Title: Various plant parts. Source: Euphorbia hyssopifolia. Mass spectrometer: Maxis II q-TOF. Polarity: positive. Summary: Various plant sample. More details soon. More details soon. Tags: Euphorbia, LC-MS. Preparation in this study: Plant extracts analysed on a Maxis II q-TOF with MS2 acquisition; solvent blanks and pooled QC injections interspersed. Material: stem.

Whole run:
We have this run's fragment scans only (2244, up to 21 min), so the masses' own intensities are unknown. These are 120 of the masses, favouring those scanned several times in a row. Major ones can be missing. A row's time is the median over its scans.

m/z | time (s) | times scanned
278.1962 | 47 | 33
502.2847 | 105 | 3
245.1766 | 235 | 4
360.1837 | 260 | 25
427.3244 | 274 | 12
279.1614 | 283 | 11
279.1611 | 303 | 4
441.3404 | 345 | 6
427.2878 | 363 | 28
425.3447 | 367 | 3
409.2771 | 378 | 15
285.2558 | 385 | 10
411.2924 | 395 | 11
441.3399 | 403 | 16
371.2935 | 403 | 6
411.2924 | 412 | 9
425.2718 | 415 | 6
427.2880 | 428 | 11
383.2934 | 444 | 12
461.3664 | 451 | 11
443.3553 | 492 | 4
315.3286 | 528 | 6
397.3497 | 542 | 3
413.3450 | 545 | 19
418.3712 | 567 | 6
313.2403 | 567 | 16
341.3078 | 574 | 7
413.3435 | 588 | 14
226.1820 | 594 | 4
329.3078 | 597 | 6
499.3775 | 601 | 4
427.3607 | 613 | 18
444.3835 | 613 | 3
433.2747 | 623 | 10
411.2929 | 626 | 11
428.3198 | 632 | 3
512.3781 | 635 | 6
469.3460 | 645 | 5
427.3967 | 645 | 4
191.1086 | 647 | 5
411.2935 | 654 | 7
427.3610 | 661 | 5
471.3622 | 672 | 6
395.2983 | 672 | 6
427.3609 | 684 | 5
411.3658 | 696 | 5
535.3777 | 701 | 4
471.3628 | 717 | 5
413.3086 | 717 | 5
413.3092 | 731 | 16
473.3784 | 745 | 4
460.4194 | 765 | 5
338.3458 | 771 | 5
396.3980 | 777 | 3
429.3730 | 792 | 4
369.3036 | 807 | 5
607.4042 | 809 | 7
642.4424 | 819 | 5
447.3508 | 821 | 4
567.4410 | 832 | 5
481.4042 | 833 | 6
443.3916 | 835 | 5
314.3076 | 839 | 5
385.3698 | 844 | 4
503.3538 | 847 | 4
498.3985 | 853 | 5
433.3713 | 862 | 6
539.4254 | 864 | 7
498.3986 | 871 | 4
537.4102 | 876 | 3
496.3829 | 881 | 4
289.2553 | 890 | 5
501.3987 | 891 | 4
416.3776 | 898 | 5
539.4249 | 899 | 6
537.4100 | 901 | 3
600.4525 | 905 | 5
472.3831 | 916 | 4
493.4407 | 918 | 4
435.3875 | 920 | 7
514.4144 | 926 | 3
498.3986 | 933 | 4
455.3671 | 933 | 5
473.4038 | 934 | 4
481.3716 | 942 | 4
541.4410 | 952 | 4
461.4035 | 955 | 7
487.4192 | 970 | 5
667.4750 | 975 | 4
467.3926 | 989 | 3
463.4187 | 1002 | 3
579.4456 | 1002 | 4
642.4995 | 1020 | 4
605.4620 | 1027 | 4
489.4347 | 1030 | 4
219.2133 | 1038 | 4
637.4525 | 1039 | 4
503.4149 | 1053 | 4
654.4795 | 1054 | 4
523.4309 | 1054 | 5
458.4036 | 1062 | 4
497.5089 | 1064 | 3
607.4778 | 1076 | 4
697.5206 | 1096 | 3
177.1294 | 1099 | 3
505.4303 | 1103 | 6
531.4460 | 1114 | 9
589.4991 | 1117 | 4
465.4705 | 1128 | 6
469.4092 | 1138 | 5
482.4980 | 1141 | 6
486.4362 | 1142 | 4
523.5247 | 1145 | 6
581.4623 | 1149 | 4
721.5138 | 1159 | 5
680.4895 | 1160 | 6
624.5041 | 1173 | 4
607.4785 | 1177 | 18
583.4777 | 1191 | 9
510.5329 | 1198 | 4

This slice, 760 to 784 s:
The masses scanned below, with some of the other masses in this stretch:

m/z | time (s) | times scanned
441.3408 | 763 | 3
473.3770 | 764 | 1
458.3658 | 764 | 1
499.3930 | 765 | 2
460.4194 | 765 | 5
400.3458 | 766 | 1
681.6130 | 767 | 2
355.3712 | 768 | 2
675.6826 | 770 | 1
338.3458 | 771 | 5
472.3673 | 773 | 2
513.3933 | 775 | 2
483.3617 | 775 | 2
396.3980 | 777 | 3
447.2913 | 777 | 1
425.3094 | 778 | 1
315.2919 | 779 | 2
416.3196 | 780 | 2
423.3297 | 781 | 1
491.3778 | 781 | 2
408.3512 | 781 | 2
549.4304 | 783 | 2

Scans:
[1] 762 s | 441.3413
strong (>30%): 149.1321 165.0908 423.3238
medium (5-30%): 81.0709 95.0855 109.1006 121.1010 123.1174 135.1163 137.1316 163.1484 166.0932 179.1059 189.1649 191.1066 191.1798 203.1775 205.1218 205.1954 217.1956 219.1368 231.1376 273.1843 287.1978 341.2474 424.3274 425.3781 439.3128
Likely formula C29H44O3 ([M+H]+, ion C29H45O3+). Estimated probability 0.78.
Peaks: 81.0709 C6H9+ | 95.0855 C7H11+ | 109.1006 C8H13+ | 123.1174 C9H15+ | 135.1163 C10H15+ | 163.1484 C12H19+ | 165.0908 C10H13O2+ | 189.1649 C14H21+ | 191.1066 C12H15O2+ | 191.1798 C14H23+ | 205.1218 C13H17O2+ | 205.1954 C15H25+ | 217.1956 C16H25+ | 231.1376 C15H19O2+ | 273.1843 C18H25O2+ | 341.2474 C23H33O2+
Chance of each structure for C29H44O3 [M+H]+: Vatiquinone, CC(C)=CCCC(C)=CCCC(C)=CCCC(C)(O)CCC1=C(C)C(=O)C(C)=C(C)C1=O (0.25) | 13'-hydroxy-alpha-tocotrienol, CC(=CCCC(C)=CCCC(C)=CCCC1(C)CCc2c(C)c(O)c(C)c(C)c2O1)CO (0.06) | not listed (0.69)

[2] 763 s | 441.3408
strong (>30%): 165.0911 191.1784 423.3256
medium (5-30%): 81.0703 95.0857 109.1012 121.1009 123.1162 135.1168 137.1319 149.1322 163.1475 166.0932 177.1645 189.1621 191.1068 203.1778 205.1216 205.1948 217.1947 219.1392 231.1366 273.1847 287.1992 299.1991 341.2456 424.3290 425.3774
Likely formula C29H44O3 ([M+H]+, ion C29H45O3+). Estimated probability 0.78.
Peaks: 81.0703 C6H9+ | 95.0857 C7H11+ | 109.1012 C8H13+ | 123.1162 C9H15+ | 135.1168 C10H15+ | 137.1319 C10H17+ | 163.1475 C12H19+ | 165.0911 C10H13O2+ | 177.1645 C13H21+ | 191.1068 C12H15O2+ | 205.1216 C13H17O2+ | 205.1948 C15H25+ | 217.1947 C16H25+ | 219.1392 C14H19O2+ | 273.1847 C18H25O2+ | 423.3256 C29H43O2+
Chance of each structure for C29H44O3 [M+H]+: Vatiquinone, CC(C)=CCCC(C)=CCCC(C)=CCCC(C)(O)CCC1=C(C)C(=O)C(C)=C(C)C1=O (0.25) | 13'-hydroxy-alpha-tocotrienol, CC(=CCCC(C)=CCCC(C)=CCCC1(C)CCc2c(C)c(O)c(C)c(C)c2O1)CO (0.06) | not listed (0.69)

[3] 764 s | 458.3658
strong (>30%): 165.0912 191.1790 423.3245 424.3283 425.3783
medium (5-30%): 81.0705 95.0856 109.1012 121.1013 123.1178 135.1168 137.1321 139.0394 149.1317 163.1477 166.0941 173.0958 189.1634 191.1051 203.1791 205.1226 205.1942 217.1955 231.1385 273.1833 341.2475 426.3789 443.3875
Elutes with scan 1, and the two masses fit one molecule, C29H44O3, as [M+H]+ there and [M+NH4]+ here. So this ion is probably C29H48NO3+.
Peaks: 81.0705 C6H9+ | 95.0856 C7H11+ | 109.1012 C8H13+ | 123.1178 C9H15+ | 135.1168 C10H15+ | 137.1321 C10H17+ | 139.0394 C7H7O3+ | 163.1477 C12H19+ | 165.0912 C10H13O2+ | 173.0958 C12H13O+ | 189.1634 C14H21+ | 191.1790 C14H23+ | 203.1791 C15H23+ | 205.1226 C13H17O2+ | 217.1955 C16H25+ | 231.1385 C15H19O2+ | 341.2475 C23H33O2+ | 423.3245 C29H43O2+
Chance of each structure for C29H44O3 [M+NH4]+: Vatiquinone, CC(C)=CCCC(C)=CCCC(C)=CCCC(C)(O)CCC1=C(C)C(=O)C(C)=C(C)C1=O (0.12) | CC(C)=CCCC(C)=CCCC(C)=CCCC1(C)CCc2c(CO)c(O)c(C)c(C)c2O1 (0.04) | not listed (0.84)

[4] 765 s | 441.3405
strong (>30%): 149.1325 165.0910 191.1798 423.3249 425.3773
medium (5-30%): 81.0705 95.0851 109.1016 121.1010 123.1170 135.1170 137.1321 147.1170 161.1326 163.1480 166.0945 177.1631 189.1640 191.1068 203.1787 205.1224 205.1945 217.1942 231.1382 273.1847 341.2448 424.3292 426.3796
Likely formula C29H44O3 ([M+H]+, ion C29H45O3+). Estimated probability 0.76. Likely class: Prenol lipids.
Peaks: 81.0705 C6H9+ | 95.0851 C7H11+ | 109.1016 C8H13+ | 123.1170 C9H15+ | 135.1170 C10H15+ | 137.1321 C10H17+ | 161.1326 C12H17+ | 163.1480 C12H19+ | 165.0910 C10H13O2+ | 177.1631 C13H21+ | 189.1640 C14H21+ | 191.1068 C12H15O2+ | 191.1798 C14H23+ | 205.1224 C13H17O2+ | 205.1945 C15H25+ | 231.1382 C15H19O2+ | 273.1847 C18H25O2+ | 423.3249 C29H43O2+
Chance of each structure for C29H44O3 [M+H]+: Vatiquinone, CC(C)=CCCC(C)=CCCC(C)=CCCC(C)(O)CCC1=C(C)C(=O)C(C)=C(C)C1=O (0.24) | 13'-hydroxy-alpha-tocotrienol, CC(=CCCC(C)=CCCC(C)=CCCC1(C)CCc2c(C)c(O)c(C)c(C)c2O1)CO (0.06) | not listed (0.70)

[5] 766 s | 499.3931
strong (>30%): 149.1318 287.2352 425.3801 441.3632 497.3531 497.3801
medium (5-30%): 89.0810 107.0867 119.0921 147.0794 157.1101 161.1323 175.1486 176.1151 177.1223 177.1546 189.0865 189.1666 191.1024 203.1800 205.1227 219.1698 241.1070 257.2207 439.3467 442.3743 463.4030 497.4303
Tentative composition C31H51N2O3+. This ion alone may not settle the call.

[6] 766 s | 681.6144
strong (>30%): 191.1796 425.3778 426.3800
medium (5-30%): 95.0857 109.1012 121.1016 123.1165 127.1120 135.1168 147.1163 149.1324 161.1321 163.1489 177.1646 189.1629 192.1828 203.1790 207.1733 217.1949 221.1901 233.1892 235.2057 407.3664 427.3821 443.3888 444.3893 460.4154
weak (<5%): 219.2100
Small ions: 163.1489 C12H19+, 161.1321 C12H17+, 135.1168 C10H15+, 127.1120 C8H15O+, 123.1165 C9H15+, 109.1012 C8H13+, 95.0857 C7H11+.

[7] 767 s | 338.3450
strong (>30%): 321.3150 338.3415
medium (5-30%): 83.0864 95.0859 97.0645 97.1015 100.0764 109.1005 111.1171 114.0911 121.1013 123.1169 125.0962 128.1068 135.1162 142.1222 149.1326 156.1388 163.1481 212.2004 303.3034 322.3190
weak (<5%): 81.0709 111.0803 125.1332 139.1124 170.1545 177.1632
Composition C22H44NO+; not identified further. Estimated probability 1.00. Likely class: Fatty Acyls.
Peaks: 81.0709 C6H9+ | 83.0864 C6H11+ | 95.0859 C7H11+ | 97.0645 C6H9O+ | 97.1015 C7H13+ | 100.0764 C5H10NO+ | 109.1005 C8H13+ | 111.0803 C7H11O+ | 111.1171 C8H15+ | 114.0911 C6H12NO+ | 123.1169 C9H15+ | 125.0962 C8H13O+ | 125.1332 C9H17+ | 128.1068 C7H14NO+ | 135.1162 C10H15+ | 139.1124 C9H15O+ | 142.1222 C8H16NO+ | 156.1388 C9H18NO+ | 163.1481 C12H19+ | 170.1545 C10H20NO+ | 177.1632 C13H21+ | 212.2004 C13H26NO+ | 321.3150 C22H41O+ | 338.3415 C22H44NO+ (precursor)

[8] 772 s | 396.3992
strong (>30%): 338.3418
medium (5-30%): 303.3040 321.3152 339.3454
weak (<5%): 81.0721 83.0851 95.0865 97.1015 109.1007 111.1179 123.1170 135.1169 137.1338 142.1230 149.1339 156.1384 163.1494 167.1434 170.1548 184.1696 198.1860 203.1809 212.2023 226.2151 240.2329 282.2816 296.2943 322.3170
Tentative composition C24H50N3O+. This ion alone may not settle the call. Estimated probability 0.63.
Peaks: 303.3040 C22H39+ | 321.3152 C22H41O+ | 338.3418 C22H44NO+

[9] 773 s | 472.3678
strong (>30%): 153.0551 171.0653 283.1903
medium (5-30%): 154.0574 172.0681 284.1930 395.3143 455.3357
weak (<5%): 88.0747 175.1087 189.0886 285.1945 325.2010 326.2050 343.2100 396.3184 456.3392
Likely formula C26H46O6 ([M+NH4]+, ion C26H50NO6+). Estimated probability 0.73.
Peaks: 153.0551 C8H9O3+ | 171.0653 C8H11O4+ | 283.1903 C16H27O4+ | 395.3143 C24H43O4+ | 455.3357 C26H47O6+

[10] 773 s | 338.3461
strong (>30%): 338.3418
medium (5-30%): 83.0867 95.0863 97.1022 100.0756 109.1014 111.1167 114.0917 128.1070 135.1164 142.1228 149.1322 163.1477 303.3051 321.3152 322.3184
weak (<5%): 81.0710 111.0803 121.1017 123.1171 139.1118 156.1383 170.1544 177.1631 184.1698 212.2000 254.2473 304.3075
Likely formula C22H43NO ([M+H]+, ion C22H44NO+). Estimated probability 0.98. Likely class: Fatty Acyls.
Peaks: 95.0863 C7H11+ | 97.1022 C7H13+ | 100.0756 C5H10NO+ | 109.1014 C8H13+ | 111.0803 C7H11O+ | 111.1167 C8H15+ | 114.0917 C6H12NO+ | 123.1171 C9H15+ | 128.1070 C7H14NO+ | 135.1164 C10H15+ | 139.1118 C9H15O+ | 142.1228 C8H16NO+ | 156.1383 C9H18NO+ | 163.1477 C12H19+ | 170.1544 C10H20NO+ | 177.1631 C13H21+ | 184.1698 C11H22NO+ | 254.2473 C16H32NO+ | 303.3051 C22H39+ | 321.3152 C22H41O+ | 338.3418 C22H44NO+ (precursor)

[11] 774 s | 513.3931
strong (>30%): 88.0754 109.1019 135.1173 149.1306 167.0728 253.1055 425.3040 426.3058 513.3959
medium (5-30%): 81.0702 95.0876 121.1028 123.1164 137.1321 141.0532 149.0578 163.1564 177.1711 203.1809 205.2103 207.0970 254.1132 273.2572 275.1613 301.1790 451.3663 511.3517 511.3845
Small ions: 137.1321 C10H17+, 135.1173 C10H15+, 123.1164 C9H15+, 109.1019 C8H13+, 88.0754 C4H10NO+, 81.0702 C6H9+.

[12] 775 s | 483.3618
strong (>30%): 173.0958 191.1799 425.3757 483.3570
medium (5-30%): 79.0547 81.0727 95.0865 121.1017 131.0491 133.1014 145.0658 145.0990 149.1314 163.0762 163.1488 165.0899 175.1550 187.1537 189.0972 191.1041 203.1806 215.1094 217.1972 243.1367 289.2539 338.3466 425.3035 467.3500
Small ions: 163.1488 C12H19+, 133.1014 C10H13+, 79.0547 C6H7+.

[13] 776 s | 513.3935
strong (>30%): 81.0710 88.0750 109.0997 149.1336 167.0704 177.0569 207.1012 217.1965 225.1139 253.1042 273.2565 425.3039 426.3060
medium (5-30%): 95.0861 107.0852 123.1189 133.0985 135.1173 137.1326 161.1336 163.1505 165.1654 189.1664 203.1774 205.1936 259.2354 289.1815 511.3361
Tentative composition C28H53N2O6+. This ion alone may not settle the call.

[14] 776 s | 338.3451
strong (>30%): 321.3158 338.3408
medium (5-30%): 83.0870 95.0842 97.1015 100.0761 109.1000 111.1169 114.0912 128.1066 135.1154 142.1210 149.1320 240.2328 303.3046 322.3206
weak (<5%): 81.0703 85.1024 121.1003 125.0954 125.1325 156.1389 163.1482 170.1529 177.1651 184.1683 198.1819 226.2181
Likely formula C22H43NO ([M+H]+, ion C22H44NO+). Estimated probability 0.98. Likely class: Fatty Acyls.
Peaks: 81.0703 C6H9+ | 97.1015 C7H13+ | 100.0761 C5H10NO+ | 111.1169 C8H15+ | 114.0912 C6H12NO+ | 125.0954 C8H13O+ | 125.1325 C9H17+ | 128.1066 C7H14NO+ | 156.1389 C9H18NO+ | 163.1482 C12H19+ | 240.2328 C15H30NO+ | 303.3046 C22H39+ | 321.3158 C22H41O+ | 338.3408 C22H44NO+ (precursor)

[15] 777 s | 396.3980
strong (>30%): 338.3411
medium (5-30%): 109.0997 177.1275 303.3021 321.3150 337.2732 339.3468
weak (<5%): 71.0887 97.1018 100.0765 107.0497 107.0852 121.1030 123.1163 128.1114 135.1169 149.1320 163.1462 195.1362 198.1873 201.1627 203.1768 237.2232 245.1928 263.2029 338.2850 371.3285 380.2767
Formula candidates: C24H50N3O+ 0.17.

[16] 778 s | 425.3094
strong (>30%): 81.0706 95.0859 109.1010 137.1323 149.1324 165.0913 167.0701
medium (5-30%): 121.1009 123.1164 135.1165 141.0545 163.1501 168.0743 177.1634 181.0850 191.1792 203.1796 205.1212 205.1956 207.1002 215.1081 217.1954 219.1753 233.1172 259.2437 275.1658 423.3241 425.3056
Composition C28H41O3+; not identified further. Estimated probability 1.00. Likely class: Prenol lipids.
Peaks: 81.0706 C6H9+ | 95.0859 C7H11+ | 109.1010 C8H13+ | 123.1164 C9H15+ | 135.1165 C10H15+ | 137.1323 C10H17+ | 141.0545 C7H9O3+ | 165.0913 C10H13O2+ | 167.0701 C9H11O3+ | 177.1634 C13H21+ | 191.1792 C14H23+ | 203.1796 C15H23+ | 205.1956 C15H25+ | 217.1954 C16H25+ | 219.1753 C15H23O+ | 233.1172 C14H17O3+ | 275.1658 C17H23O3+ | 425.3056 C28H41O3+ (precursor)
Chance of each structure for C28H40O3 [M+H]+: COC1=CC(=O)C(C)=C(CC=C(C)CCC=C(C)CCC=C(C)CCC=C(C)C)C1=O (0.26) | not listed (0.74)

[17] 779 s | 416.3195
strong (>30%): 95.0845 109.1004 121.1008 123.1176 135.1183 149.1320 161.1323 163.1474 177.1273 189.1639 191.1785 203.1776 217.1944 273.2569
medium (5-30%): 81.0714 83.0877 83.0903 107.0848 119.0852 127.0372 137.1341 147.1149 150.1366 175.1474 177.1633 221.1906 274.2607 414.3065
Formula candidates: C26H42NO3+ 0.67. Assuming C26H42NO3+: fragments: 273.2569 C20H33+, 221.1906 C15H25O+, 217.1944 C16H25+, 189.1639 C14H21+, 177.1633 C13H21+, 177.1273 C12H17O+, 175.1474 C13H19+, 163.1474 C12H19+, 161.1323 C12H17+, 123.1176 C9H15+, 119.0852 C9H11+, 109.1004 C8H13+, 107.0848 C8H11+.

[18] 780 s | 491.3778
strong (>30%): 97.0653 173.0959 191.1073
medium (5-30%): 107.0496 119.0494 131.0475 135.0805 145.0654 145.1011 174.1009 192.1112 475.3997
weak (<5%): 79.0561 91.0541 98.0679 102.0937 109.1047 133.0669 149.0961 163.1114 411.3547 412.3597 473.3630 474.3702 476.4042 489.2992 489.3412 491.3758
Tentative composition C30H51O5+. Estimated probability 0.64.
Peaks: 97.0653 C6H9O+ | 107.0496 C7H7O+ | 119.0494 C8H7O+ | 135.0805 C9H11O+ | 145.0654 C10H9O+ | 145.1011 C11H13+ | 173.0959 C12H13O+ | 191.1073 C12H15O2+ | 491.3758 C30H51O5+ (precursor)

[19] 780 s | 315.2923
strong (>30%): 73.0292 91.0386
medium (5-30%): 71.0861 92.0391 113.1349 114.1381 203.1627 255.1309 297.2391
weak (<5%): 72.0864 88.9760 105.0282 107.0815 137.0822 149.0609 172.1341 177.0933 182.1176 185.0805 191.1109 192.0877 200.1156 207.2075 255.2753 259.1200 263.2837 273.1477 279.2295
Likely formula C19H38O3 ([M+H]+, ion C19H39O3+). Estimated probability 0.94. Likely class: Fatty Acyls.
Peaks: 71.0861 C5H11+ | 73.0292 C3H5O2+ | 91.0386 C3H7O3+
Chance of each structure for C19H38O3 [M+H]+: 2-ethylhexyl 3-(2-ethylhexoxy)propanoate, CCCCC(CC)COCCC(=O)OCC(CC)CCCC (0.10) | not listed (0.90)

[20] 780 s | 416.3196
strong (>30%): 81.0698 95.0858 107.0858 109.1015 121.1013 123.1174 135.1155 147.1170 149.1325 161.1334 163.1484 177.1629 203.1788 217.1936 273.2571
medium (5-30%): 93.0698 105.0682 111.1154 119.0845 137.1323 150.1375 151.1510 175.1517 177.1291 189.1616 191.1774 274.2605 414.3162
Composition C26H42NO3+; not identified further. Estimated probability 0.99. Likely class: Prenol lipids.
Peaks: 81.0698 C6H9+ | 93.0698 C7H9+ | 95.0858 C7H11+ | 107.0858 C8H11+ | 109.1015 C8H13+ | 123.1174 C9H15+ | 137.1323 C10H17+ | 161.1334 C12H17+ | 163.1484 C12H19+ | 203.1788 C15H23+ | 273.2571 C20H33+

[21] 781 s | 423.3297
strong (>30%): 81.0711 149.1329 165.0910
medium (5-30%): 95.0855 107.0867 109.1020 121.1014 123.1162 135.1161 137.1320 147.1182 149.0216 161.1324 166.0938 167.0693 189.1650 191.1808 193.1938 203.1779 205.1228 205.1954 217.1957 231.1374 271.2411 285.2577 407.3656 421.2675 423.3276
Composition C29H43O2+; not identified further. Estimated probability 1.00. Likely class: Prenol lipids.
Peaks: 95.0855 C7H11+ | 107.0867 C8H11+ | 109.1020 C8H13+ | 123.1162 C9H15+ | 135.1161 C10H15+ | 137.1320 C10H17+ | 161.1324 C12H17+ | 165.0910 C10H13O2+ | 189.1650 C14H21+ | 205.1228 C13H17O2+ | 205.1954 C15H25+ | 217.1957 C16H25+ | 231.1374 C15H19O2+ | 271.2411 C20H31+ | 285.2577 C21H33+ | 423.3276 C29H43O2+ (precursor)

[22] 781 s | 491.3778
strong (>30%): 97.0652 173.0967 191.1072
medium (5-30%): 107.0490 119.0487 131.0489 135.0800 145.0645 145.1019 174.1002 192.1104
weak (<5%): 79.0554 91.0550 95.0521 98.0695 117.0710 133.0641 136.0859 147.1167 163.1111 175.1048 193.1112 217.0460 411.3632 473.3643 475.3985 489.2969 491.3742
Tentative composition C30H51O5+. Estimated probability 0.64.
Peaks: 97.0652 C6H9O+ | 107.0490 C7H7O+ | 119.0487 C8H7O+ | 131.0489 C9H7O+ | 135.0800 C9H11O+ | 145.0645 C10H9O+ | 145.1019 C11H13+ | 163.1111 C11H15O+ | 173.0967 C12H13O+ | 191.1072 C12H15O2+ | 491.3742 C30H51O5+ (precursor)

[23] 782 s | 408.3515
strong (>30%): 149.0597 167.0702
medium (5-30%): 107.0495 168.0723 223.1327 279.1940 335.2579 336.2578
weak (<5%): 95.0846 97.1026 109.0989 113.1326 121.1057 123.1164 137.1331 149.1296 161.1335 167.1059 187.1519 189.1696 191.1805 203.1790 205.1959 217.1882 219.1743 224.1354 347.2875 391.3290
Likely Octyl-3,5-di-tert-butyl-4-hydroxyhydrocinnamate, CCCCCCCCOC(=O)CCc1cc(C(C)(C)C)c(O)c(C(C)(C)C)c1 or a close isomer (C25H42O3, [M+NH4]+). Estimated probability 0.79.
Peaks: 107.0495 C7H7O+ | 149.0597 C9H9O2+ | 167.0702 C9H11O3+ | 223.1327 C13H19O3+ | 335.2579 C21H35O3+
Chance of each structure for C25H42O3 [M+NH4]+: Octyl-3,5-di-tert-butyl-4-hydroxyhydrocinnamate, CCCCCCCCOC(=O)CCc1cc(C(C)(C)C)c(O)c(C(C)(C)C)c1 (0.30) | 2-ethylhexyl 3-(3,5-ditert-butyl-4-hydroxyphenyl)propanoate, CCCCC(CC)COC(=O)CCc1cc(C(C)(C)C)c(O)c(C(C)(C)C)c1 (0.09) | CC(C)CCCCCOC(=O)CCc1cc(C(C)(C)C)c(O)c(C(C)(C)C)c1 (0.03) | not listed (0.58)

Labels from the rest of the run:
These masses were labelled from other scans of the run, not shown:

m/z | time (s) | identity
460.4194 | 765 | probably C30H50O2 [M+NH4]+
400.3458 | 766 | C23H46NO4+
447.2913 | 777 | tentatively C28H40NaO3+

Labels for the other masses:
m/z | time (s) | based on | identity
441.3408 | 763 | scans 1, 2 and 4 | probably C29H44O3 [M+H]+
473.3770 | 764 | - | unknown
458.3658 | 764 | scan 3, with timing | probably [M+NH4]+ of the molecule that gives 441.3408 (C29H44O3)
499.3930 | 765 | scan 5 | tentatively C31H51N2O3+
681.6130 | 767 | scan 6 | unknown
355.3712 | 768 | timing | probably [M+NH4]+ of the molecule that gives 338.3458 (C22H43NO)
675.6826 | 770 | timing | probably [2M+H]+ of the molecule that gives 338.3458 (C22H43NO)
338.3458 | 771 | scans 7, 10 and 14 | probably C22H43NO [M+H]+
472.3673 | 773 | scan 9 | probably C26H46O6 [M+NH4]+
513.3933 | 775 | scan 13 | tentatively C28H53N2O6+
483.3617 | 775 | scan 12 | unknown
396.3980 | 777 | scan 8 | tentatively C24H50N3O+
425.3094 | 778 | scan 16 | C28H41O3+
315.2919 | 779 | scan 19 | probably C19H38O3 [M+H]+
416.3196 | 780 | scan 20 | C26H42NO3+
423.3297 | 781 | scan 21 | C29H43O2+
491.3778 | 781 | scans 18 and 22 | tentatively C30H51O5+
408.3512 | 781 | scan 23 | likely Octyl-3,5-di-tert-butyl-4-hydroxyhydrocinnamate or an isomer, C25H42O3 [M+NH4]+, usually a lab contaminant
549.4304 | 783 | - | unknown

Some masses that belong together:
- At 763 s, 2 masses probably come from one molecule, C29H44O3: 441.3408 [M+H]+ and 458.3658 [M+NH4]+.
- At 771 s, 3 masses probably come from one molecule, C22H43NO: 338.3458 [M+H]+, 355.3712 [M+NH4]+ and 675.6826 [2M+H]+.